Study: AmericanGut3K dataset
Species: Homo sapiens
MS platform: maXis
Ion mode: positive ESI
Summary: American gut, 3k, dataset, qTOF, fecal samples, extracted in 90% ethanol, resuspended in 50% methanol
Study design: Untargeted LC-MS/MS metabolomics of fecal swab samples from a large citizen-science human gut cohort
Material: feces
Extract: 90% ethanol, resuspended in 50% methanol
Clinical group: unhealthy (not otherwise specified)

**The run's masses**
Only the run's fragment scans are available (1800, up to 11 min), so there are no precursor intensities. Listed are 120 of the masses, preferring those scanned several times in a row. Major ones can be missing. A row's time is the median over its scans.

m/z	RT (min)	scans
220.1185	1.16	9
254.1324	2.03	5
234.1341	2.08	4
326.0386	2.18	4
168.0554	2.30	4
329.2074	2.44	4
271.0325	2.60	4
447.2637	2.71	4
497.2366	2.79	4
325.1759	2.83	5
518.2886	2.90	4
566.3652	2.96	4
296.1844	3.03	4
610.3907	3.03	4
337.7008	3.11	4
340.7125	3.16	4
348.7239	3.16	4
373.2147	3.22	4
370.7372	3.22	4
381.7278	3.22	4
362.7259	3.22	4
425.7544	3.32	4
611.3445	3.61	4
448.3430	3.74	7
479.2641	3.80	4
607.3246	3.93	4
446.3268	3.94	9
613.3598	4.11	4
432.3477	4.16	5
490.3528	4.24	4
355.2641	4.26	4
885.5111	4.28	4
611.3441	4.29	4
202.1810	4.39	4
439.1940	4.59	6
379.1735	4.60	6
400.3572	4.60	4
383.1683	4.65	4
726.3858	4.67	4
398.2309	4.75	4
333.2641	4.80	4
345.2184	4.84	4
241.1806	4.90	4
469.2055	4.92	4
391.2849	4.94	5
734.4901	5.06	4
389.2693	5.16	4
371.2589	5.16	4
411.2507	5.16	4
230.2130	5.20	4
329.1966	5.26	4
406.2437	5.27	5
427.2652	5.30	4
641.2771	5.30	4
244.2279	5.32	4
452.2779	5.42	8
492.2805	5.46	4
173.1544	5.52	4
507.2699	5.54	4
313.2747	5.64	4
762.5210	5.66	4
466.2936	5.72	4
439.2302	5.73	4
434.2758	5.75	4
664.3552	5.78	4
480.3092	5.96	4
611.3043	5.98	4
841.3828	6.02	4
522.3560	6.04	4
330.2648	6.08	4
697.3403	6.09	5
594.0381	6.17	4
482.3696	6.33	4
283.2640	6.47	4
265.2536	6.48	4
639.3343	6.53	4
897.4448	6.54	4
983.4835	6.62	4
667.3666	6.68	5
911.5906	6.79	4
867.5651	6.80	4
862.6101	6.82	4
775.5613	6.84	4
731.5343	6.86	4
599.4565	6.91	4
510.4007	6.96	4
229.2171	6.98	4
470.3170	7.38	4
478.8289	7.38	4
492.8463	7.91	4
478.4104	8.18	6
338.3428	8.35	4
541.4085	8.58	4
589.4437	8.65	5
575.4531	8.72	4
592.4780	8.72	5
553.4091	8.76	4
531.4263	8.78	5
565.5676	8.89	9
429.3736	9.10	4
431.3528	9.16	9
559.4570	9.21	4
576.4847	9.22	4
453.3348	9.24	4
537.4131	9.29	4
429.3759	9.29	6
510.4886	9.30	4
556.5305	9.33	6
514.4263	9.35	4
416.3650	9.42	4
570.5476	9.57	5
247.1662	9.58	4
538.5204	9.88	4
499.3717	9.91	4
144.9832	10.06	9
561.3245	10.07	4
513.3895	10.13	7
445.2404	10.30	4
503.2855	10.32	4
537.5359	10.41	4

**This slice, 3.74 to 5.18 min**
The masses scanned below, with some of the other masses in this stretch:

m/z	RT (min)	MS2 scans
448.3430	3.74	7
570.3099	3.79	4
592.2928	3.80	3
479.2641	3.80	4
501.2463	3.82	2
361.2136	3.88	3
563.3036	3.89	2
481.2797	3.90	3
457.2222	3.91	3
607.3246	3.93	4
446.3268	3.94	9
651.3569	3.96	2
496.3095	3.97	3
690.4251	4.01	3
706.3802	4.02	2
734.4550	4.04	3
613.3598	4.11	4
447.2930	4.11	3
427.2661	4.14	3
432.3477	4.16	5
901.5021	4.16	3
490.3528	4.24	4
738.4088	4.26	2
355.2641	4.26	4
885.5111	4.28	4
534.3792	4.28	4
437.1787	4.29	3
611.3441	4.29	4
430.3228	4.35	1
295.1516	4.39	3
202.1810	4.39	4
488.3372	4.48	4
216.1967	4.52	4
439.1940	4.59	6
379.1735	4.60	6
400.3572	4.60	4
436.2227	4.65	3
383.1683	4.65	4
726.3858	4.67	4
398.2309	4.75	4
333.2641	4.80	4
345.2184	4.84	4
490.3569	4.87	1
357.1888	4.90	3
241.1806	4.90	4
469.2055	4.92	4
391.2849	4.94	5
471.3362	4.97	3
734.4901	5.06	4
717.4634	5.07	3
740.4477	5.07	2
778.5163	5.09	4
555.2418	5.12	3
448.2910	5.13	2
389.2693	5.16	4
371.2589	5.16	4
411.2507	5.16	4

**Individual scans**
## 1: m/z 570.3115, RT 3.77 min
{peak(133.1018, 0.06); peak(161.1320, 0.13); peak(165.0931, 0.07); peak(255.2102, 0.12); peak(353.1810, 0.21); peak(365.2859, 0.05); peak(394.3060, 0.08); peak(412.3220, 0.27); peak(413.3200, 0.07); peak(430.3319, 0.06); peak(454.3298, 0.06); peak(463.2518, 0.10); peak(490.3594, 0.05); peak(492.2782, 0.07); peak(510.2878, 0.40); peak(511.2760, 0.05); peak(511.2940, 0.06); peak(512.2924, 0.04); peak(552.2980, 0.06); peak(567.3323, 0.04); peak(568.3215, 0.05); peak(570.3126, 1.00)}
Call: Ion C29H48NO8S+, likely [M+H]+ of C29H47NO8S; structure open. Estimated probability 0.90. Likely class: Steroids and steroid derivatives.
Annotated peaks:
  133.1018: C10H13+
  255.2102: C19H27+
  353.1810: C19H29O4S+
  365.2859: C26H37O+
  412.3220: C27H42NO2+ loss of C2H6O6S
  430.3319: C27H44NO3+ loss of C2H4O5S
  454.3298: C26H46O6+•
  463.2518: C26H39O5S+ loss of C3H9NO3
  492.2782: C27H42NO5S+ loss of C2H6O3
  510.2878: C27H44NO6S+ loss of C2H4O2
  511.2760: C27H43O7S+ loss of C2H5NO
  552.2980: C29H46NO7S+ loss of H2O
  570.3126: C29H48NO8S+ (precursor)

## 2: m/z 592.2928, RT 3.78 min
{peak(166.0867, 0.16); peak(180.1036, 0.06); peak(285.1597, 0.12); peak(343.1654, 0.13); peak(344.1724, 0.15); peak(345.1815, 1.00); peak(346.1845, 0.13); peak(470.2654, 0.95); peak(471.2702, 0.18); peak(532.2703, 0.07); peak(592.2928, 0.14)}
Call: Appears at about the same time as scan 1, and the two masses fit one molecule, C29H47NO8S, as [M+H]+ there and [M+Na]+ here. That would make the ion C29H47NNaO8S+.
Annotated peaks:
  166.0867: C9H12NO2+
  180.1036: C10H14NO2+
  285.1597: C14H23NO5+•
  344.1724: C16H26NO7+
  345.1815: C16H27NO7+•
  532.2703: C27H43NNaO6S+ loss of C2H4O2
  592.2928: C29H47NNaO8S+ (precursor)

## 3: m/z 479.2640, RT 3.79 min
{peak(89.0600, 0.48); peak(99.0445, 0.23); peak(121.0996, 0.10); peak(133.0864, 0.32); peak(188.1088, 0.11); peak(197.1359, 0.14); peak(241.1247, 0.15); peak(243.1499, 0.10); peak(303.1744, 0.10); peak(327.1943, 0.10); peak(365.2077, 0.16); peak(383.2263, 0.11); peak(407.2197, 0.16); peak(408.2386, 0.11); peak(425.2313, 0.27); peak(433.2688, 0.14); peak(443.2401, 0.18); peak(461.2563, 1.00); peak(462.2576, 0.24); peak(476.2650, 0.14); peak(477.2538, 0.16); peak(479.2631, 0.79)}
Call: Tentative composition C26H39O8+. Estimated probability 0.59.
Annotated peaks:
  89.0600: C4H9O2+
  99.0445: C5H7O2+
  133.0864: C6H13O3+
  241.1247: C16H17O2+
  425.2313: C26H33O5+ loss of 3 H2O
  461.2563: C26H37O7+ loss of H2O
  479.2631: C26H39O8+ (precursor)

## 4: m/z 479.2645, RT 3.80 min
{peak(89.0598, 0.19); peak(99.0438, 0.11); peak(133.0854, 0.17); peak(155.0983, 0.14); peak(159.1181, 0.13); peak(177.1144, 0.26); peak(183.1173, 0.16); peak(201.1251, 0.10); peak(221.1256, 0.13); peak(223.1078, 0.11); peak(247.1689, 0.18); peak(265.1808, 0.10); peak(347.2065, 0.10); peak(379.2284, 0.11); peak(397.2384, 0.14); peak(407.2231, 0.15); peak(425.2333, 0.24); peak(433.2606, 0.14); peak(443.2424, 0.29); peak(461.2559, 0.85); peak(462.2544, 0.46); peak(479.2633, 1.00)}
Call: Ion C26H39O8+, likely [M+H]+ of C26H38O8; structure open. Estimated probability 0.83.
Annotated peaks:
  89.0598: C4H9O2+
  99.0438: C5H7O2+
  133.0854: C6H13O3+
  159.1181: C12H15+
  183.1173: C14H15+
  247.1689: C16H23O2+
  265.1808: C16H25O3+
  347.2065: C17H31O7+ loss of C9H8O
  379.2284: C25H31O3+
  397.2384: C25H33O4+
  407.2231: C26H31O4+
  425.2333: C26H33O5+ loss of 3 H2O
  433.2606: C25H37O6+ loss of CH2O2
  443.2424: C26H35O6+ loss of 2 H2O
  461.2559: C26H37O7+ loss of H2O
  479.2633: C26H39O8+ (precursor)

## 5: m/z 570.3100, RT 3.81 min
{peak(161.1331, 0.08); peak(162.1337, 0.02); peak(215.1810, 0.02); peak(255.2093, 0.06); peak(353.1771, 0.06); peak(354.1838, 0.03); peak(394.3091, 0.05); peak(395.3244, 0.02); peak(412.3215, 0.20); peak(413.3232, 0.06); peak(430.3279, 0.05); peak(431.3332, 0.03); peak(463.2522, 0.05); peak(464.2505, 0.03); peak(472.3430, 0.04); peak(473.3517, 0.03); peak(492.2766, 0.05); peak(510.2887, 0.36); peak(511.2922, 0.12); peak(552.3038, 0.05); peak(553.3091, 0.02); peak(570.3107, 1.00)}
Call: Ion C29H48NO8S+, likely [M+H]+ of C29H47NO8S; structure open. Estimated probability 0.84. Likely class: Steroids and steroid derivatives. This scan alone may not settle the call.
Annotated peaks:
  161.1331: C12H17+
  215.1810: C16H23+
  394.3091: C24H42O4+•
  412.3215: C27H42NO2+ loss of C2H6O6S
  463.2522: C26H39O5S+ loss of C3H9NO3
  464.2505: C25H38NO5S+ loss of C4H10O3
  472.3430: C29H46NO4+ loss of H2O4S
  510.2887: C27H44NO6S+ loss of C2H4O2
  552.3038: C29H46NO7S+ loss of H2O
  570.3107: C29H48NO8S+ (precursor)

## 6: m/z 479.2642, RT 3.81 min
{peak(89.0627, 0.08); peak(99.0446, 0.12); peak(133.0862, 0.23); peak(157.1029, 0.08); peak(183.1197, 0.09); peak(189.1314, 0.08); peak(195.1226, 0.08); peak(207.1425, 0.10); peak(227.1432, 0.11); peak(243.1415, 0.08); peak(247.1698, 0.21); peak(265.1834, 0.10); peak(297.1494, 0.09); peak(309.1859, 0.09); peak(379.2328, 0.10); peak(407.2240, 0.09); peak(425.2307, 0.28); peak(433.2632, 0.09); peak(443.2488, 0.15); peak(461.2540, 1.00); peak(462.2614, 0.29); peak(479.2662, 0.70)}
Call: Tentative composition C26H39O8+. Estimated probability 0.59.
Annotated peaks:
  99.0446: C5H7O2+
  133.0862: C6H13O3+
  157.1029: C12H13+
  195.1226: C8H19O5+
  227.1432: C16H19O+
  247.1698: C16H23O2+
  379.2328: C18H35O8+ loss of C8H4
  407.2240: C26H31O4+
  461.2540: C26H37O7+ loss of H2O
  462.2614: C26H38O7+•
  479.2662: C26H39O8+ (precursor)

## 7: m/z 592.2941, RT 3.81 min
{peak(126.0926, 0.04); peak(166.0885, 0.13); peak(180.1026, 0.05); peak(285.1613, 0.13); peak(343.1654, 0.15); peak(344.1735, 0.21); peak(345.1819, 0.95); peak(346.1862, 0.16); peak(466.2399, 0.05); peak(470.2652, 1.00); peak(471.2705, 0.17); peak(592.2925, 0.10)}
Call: Appears at about the same time as scan 1, and together they fit one molecule, C29H47NO8S, as [M+H]+ there and [M+Na]+ here. So this ion is probably C29H47NNaO8S+.
Annotated peaks:
  126.0926: C7H12NO+
  180.1026: C10H14NO2+
  592.2925: C29H47NNaO8S+ (precursor)

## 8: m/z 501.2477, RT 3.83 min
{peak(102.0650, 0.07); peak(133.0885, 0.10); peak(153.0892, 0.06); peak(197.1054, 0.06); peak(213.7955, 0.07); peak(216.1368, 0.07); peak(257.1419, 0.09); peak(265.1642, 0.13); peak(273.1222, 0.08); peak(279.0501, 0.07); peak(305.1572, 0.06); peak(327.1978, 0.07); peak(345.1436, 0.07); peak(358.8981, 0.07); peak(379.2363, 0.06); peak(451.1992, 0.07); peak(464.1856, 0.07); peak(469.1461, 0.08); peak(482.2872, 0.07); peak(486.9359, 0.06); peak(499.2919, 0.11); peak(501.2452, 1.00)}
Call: Appears at about the same time as scan 4, and together they fit one molecule, C26H38O8, as [M+H]+ there and [M+Na]+ here. So this ion is probably C26H38NaO8+.

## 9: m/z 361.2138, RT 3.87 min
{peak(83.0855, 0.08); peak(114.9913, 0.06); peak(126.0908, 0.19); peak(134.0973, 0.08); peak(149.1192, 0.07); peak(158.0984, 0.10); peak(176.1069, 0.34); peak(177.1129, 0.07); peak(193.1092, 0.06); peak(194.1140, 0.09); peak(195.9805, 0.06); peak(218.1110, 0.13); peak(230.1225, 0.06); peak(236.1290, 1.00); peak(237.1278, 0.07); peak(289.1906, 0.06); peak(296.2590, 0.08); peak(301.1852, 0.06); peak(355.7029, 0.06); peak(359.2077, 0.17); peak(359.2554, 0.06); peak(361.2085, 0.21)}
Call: Ion C20H29N2O4+, likely [M+H]+ of C20H28N2O4; structure open. This scan alone may not settle the call. Estimated probability 0.75.
Annotated peaks:
  83.0855: C6H11+
  126.0908: C7H12NO+
  134.0973: C9H12N+
  176.1069: C11H14NO+ loss of C9H15NO3
  218.1110: C17H14+•
  236.1290: C13H18NO3+ loss of C7H11NO
  237.1278: C17H17O+
  289.1906: C17H25N2O2+ loss of C3H4O2

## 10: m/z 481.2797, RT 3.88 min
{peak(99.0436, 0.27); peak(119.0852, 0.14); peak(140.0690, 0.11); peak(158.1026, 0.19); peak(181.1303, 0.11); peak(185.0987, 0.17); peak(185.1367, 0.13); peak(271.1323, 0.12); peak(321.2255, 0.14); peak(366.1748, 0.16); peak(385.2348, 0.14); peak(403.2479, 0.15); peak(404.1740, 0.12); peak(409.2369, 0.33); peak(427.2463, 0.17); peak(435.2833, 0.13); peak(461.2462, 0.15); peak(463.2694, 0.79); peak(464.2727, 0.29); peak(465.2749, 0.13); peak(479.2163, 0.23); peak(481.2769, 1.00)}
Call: Precursor loses H2O to 463.2694. Fragments with one fitting formula: 119.0852 C9H11+. No formula scored well. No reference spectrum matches.

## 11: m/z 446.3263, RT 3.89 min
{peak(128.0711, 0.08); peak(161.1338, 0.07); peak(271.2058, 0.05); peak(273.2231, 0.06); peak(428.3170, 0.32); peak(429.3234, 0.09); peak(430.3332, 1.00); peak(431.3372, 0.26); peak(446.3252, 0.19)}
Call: Ion formula C27H44NO4+; adduct and structure open.

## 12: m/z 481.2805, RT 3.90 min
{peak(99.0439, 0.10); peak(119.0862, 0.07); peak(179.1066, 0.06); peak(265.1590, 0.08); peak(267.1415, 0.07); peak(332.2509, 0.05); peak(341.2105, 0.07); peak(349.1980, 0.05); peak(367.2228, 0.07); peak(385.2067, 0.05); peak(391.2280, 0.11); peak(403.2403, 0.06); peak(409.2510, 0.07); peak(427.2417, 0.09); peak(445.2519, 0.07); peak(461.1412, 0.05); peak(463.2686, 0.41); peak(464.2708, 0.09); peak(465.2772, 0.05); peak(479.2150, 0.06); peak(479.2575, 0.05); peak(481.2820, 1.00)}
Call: Tentative composition C26H41O8+. This scan alone may not settle the call.

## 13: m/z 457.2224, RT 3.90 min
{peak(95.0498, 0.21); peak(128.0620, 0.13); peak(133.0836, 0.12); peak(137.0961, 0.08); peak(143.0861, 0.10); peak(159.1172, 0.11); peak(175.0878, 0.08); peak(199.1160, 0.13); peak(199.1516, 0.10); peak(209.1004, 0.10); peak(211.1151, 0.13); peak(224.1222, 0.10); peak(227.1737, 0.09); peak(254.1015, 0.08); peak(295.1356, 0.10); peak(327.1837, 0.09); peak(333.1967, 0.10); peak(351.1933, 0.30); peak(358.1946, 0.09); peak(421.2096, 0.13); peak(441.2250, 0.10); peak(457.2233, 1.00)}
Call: Tentative composition C26H33O7+. This scan alone may not settle the call.

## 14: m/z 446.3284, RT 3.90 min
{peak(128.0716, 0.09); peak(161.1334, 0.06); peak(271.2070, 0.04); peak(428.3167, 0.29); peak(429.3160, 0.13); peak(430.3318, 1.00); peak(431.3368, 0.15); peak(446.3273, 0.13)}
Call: Ion formula C27H44NO4+; adduct and structure open.

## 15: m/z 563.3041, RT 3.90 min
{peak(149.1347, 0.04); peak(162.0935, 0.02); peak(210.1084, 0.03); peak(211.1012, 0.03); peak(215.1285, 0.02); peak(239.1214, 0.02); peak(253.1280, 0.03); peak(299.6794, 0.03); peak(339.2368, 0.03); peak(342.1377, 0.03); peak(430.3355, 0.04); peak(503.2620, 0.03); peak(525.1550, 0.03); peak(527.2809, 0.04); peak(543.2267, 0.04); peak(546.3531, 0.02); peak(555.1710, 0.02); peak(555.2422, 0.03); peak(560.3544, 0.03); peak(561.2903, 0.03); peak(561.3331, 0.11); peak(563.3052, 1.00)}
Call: Tentative composition C27H47O12+. This scan alone may not settle the call.

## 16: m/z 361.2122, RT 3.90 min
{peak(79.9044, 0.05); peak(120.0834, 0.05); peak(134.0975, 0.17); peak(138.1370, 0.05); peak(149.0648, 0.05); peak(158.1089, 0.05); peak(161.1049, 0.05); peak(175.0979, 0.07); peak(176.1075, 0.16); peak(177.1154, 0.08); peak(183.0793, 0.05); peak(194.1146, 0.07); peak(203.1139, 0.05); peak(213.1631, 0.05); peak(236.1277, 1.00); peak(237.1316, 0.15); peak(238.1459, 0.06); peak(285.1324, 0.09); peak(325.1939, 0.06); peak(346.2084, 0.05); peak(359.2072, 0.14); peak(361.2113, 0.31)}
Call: Ion C20H29N2O4+, likely [M+H]+ of C20H28N2O4; structure open. Estimated probability 0.81.
Annotated peaks:
  134.0975: C9H12N+
  175.0979: C8H15O4+ loss of C12H14N2
  176.1075: C11H14NO+ loss of C9H15NO3
  236.1277: C13H18NO3+ loss of C7H11NO
  238.1459: C13H20NO3+ loss of C7H9NO
  325.1939: C20H25N2O2+ loss of 2 H2O
  361.2113: C20H29N2O4+ (precursor)

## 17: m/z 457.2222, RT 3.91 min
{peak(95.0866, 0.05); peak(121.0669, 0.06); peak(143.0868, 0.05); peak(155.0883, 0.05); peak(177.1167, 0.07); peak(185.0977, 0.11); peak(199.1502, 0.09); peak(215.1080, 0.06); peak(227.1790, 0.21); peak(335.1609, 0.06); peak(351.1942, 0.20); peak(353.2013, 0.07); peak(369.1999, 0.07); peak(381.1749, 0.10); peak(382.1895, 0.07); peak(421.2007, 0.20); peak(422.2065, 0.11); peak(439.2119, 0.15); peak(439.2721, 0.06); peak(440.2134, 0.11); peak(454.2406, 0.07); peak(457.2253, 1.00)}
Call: Tentative composition C26H33O7+.

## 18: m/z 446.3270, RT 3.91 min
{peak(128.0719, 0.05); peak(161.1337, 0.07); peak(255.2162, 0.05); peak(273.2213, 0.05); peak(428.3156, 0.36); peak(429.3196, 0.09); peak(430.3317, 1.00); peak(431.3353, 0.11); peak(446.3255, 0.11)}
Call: Ion formula C27H44NO4+; adduct and structure open.

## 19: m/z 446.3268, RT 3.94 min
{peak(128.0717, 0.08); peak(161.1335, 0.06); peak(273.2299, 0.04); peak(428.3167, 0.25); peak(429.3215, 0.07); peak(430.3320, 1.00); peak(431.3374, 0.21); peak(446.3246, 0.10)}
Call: Ion formula C27H44NO4+; adduct and structure open.

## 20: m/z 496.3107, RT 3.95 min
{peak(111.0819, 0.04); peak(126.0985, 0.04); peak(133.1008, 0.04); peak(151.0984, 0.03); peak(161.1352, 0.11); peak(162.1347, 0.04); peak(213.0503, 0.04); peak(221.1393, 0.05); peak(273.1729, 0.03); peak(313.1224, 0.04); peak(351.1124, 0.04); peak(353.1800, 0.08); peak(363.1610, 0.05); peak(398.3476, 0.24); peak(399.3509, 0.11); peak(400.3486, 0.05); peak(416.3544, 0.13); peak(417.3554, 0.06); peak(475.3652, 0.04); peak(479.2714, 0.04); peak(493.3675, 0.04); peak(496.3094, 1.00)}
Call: Tentative composition C27H46NO5S+.

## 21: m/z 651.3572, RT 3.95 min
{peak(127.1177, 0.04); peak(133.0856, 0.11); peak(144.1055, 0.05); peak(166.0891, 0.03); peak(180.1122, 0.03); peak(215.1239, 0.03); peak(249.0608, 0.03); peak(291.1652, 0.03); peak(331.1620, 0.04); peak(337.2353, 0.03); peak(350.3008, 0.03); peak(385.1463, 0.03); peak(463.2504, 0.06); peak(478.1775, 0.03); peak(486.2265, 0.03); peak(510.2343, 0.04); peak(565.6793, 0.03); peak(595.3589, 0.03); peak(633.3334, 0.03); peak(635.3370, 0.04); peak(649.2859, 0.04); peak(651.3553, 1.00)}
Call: Tentative composition C29H56NaO14+. Another ion of the same compound would help confirm this.

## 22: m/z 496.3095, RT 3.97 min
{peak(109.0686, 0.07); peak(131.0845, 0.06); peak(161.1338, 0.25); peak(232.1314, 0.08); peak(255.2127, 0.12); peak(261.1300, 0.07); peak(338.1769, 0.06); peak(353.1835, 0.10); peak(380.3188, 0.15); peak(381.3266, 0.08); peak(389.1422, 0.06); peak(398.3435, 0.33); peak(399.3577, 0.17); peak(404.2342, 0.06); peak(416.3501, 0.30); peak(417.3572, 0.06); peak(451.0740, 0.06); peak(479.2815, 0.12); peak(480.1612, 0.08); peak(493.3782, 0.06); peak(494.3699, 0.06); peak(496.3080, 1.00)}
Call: Tentative composition C27H46NO5S+. Estimated probability 0.83. Likely class: Steroids and steroid derivatives.
Annotated peaks:
  161.1338: C12H17+
  255.2127: C19H27+
  261.1300: C19H17O+
  380.3188: C23H42NO3+ loss of C4H4O2S
  398.3435: C27H44NO+ loss of H2O4S
  479.2815: C27H43O5S+ loss of NH3
  496.3080: C27H46NO5S+ (precursor)

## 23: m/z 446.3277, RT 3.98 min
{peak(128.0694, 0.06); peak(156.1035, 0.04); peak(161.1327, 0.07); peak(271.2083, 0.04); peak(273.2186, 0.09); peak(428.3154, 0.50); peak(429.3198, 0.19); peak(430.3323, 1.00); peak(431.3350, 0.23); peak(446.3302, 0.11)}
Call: Ion formula C27H44NO4+; adduct and structure open. This scan alone may not settle the call.

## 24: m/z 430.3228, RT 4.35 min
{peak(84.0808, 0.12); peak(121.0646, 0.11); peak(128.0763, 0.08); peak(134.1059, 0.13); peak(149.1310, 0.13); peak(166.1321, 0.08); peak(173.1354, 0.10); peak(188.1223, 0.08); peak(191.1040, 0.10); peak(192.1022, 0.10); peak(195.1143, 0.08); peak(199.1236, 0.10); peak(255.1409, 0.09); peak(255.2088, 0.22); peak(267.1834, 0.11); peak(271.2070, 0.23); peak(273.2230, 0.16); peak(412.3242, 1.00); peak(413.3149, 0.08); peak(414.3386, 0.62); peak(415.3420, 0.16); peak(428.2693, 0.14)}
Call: Fragments with one fitting formula: 84.0808 C5H10N+. No formula scored well. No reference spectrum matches.

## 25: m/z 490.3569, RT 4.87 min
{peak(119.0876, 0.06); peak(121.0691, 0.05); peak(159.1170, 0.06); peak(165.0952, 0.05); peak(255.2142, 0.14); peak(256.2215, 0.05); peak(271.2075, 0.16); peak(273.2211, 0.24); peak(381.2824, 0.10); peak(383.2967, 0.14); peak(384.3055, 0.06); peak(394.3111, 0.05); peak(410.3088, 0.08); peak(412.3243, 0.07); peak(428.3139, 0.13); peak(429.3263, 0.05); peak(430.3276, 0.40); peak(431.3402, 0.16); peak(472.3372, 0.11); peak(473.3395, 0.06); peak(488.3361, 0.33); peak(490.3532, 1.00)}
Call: Ion C29H48NO5+, likely [M+H]+ of C29H47NO5; structure open.

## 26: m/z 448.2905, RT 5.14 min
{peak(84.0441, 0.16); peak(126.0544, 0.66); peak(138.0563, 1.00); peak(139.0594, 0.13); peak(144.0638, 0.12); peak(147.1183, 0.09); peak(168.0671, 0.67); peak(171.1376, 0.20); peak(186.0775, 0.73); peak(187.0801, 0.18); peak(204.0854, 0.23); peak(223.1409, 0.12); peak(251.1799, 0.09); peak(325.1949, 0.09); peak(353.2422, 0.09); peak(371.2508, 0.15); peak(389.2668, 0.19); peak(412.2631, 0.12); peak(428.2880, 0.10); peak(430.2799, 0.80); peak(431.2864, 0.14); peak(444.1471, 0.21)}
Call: Ion C22H42NO8+, likely [M+H]+ of C22H41NO8; structure open. Estimated probability 0.72. Likely class: Organooxygen compounds.
Annotated peaks:
  84.0441: C4H6NO+
  138.0563: C7H8NO2+
  147.1183: C11H15+
  168.0671: C8H10NO3+
  171.1376: C10H19O2+
  186.0775: C8H12NO4+
  430.2799: C22H40NO7+ loss of H2O
Chance of each structure for C22H41NO8 [M+H]+:
  CC(=O)NC1C(O)OC(CO)C(O)C1OC(=O)CCCCCCCCCCCCCO (0.14)
  CCCCCCCCCCCC(O)CC(=O)OC1C(O)C(CO)OC(O)C1NC(C)=O (0.11)
  CCCCCCCCCCCC(O)CC(=O)OC1OC(CO)C(O)C(O)C1NC(C)=O (0.07)
  other (0.68)

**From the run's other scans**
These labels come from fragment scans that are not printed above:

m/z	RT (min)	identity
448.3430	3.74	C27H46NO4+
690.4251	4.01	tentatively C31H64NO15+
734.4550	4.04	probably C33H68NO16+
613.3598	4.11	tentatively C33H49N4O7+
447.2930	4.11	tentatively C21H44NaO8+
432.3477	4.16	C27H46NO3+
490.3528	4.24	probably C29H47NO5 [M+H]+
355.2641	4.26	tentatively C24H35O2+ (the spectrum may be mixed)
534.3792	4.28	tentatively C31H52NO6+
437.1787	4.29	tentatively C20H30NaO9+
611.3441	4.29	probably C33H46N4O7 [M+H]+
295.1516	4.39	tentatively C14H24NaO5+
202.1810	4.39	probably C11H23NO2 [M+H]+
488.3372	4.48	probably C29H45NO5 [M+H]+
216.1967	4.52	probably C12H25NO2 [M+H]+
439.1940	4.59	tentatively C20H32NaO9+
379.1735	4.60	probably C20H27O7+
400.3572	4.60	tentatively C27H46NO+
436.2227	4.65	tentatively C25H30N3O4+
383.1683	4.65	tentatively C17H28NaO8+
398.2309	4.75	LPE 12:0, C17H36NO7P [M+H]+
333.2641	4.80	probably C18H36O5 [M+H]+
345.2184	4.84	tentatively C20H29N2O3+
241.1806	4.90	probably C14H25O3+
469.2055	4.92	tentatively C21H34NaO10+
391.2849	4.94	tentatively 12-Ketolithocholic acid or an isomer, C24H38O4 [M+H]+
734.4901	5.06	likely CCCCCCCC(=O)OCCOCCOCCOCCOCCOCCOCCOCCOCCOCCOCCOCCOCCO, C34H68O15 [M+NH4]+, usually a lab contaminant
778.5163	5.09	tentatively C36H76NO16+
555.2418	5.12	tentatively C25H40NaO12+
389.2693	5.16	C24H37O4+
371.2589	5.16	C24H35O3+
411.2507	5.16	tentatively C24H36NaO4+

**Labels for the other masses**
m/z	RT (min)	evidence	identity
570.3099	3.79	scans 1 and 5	probably C29H47NO8S [M+H]+
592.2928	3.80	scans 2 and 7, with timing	probably [M+Na]+ of the molecule that gives 570.3099 (C29H47NO8S)
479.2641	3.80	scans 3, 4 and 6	probably C26H38O8 [M+H]+
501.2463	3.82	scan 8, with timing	probably [M+Na]+ of the molecule that gives 479.2641 (C26H38O8)
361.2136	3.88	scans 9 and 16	probably C20H28N2O4 [M+H]+
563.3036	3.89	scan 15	tentatively C27H47O12+
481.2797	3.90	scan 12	tentatively C26H41O8+
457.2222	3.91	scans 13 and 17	tentatively C26H33O7+
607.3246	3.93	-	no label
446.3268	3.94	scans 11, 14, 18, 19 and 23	probably C27H44NO4+
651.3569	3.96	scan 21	tentatively C29H56NaO14+
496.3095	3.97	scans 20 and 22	tentatively C27H46NO5S+
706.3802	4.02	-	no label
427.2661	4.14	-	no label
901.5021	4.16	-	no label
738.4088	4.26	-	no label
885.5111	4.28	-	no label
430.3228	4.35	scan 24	no label
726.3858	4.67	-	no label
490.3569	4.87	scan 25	probably C29H47NO5 [M+H]+
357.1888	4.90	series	probably a PEG-type polymer or detergent, one of a series with steps of C2H4O
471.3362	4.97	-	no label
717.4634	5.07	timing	probably [M+H]+ of the molecule that gives 734.4901 (C34H68O15), usually a lab contaminant
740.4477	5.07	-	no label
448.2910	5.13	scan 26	probably C22H41NO8 [M+H]+

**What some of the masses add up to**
- At 3.79 min, 2 masses probably come from one molecule, C29H47NO8S: 570.3099 [M+H]+ and 592.2928 [M+Na]+.
- At 3.80 min, 2 masses probably come from one molecule, C26H38O8: 479.2641 [M+H]+ and 501.2463 [M+Na]+.
- At 5.06 min, 2 masses probably come from one molecule, likely CCCCCCCC(=O)OCCOCCOCCOCCOCCOCCOCCOCCOCCOCCOCCOCCOCCO (C34H68O15), usually a lab contaminant: 734.4901 [M+NH4]+ and 717.4634 [M+H]+.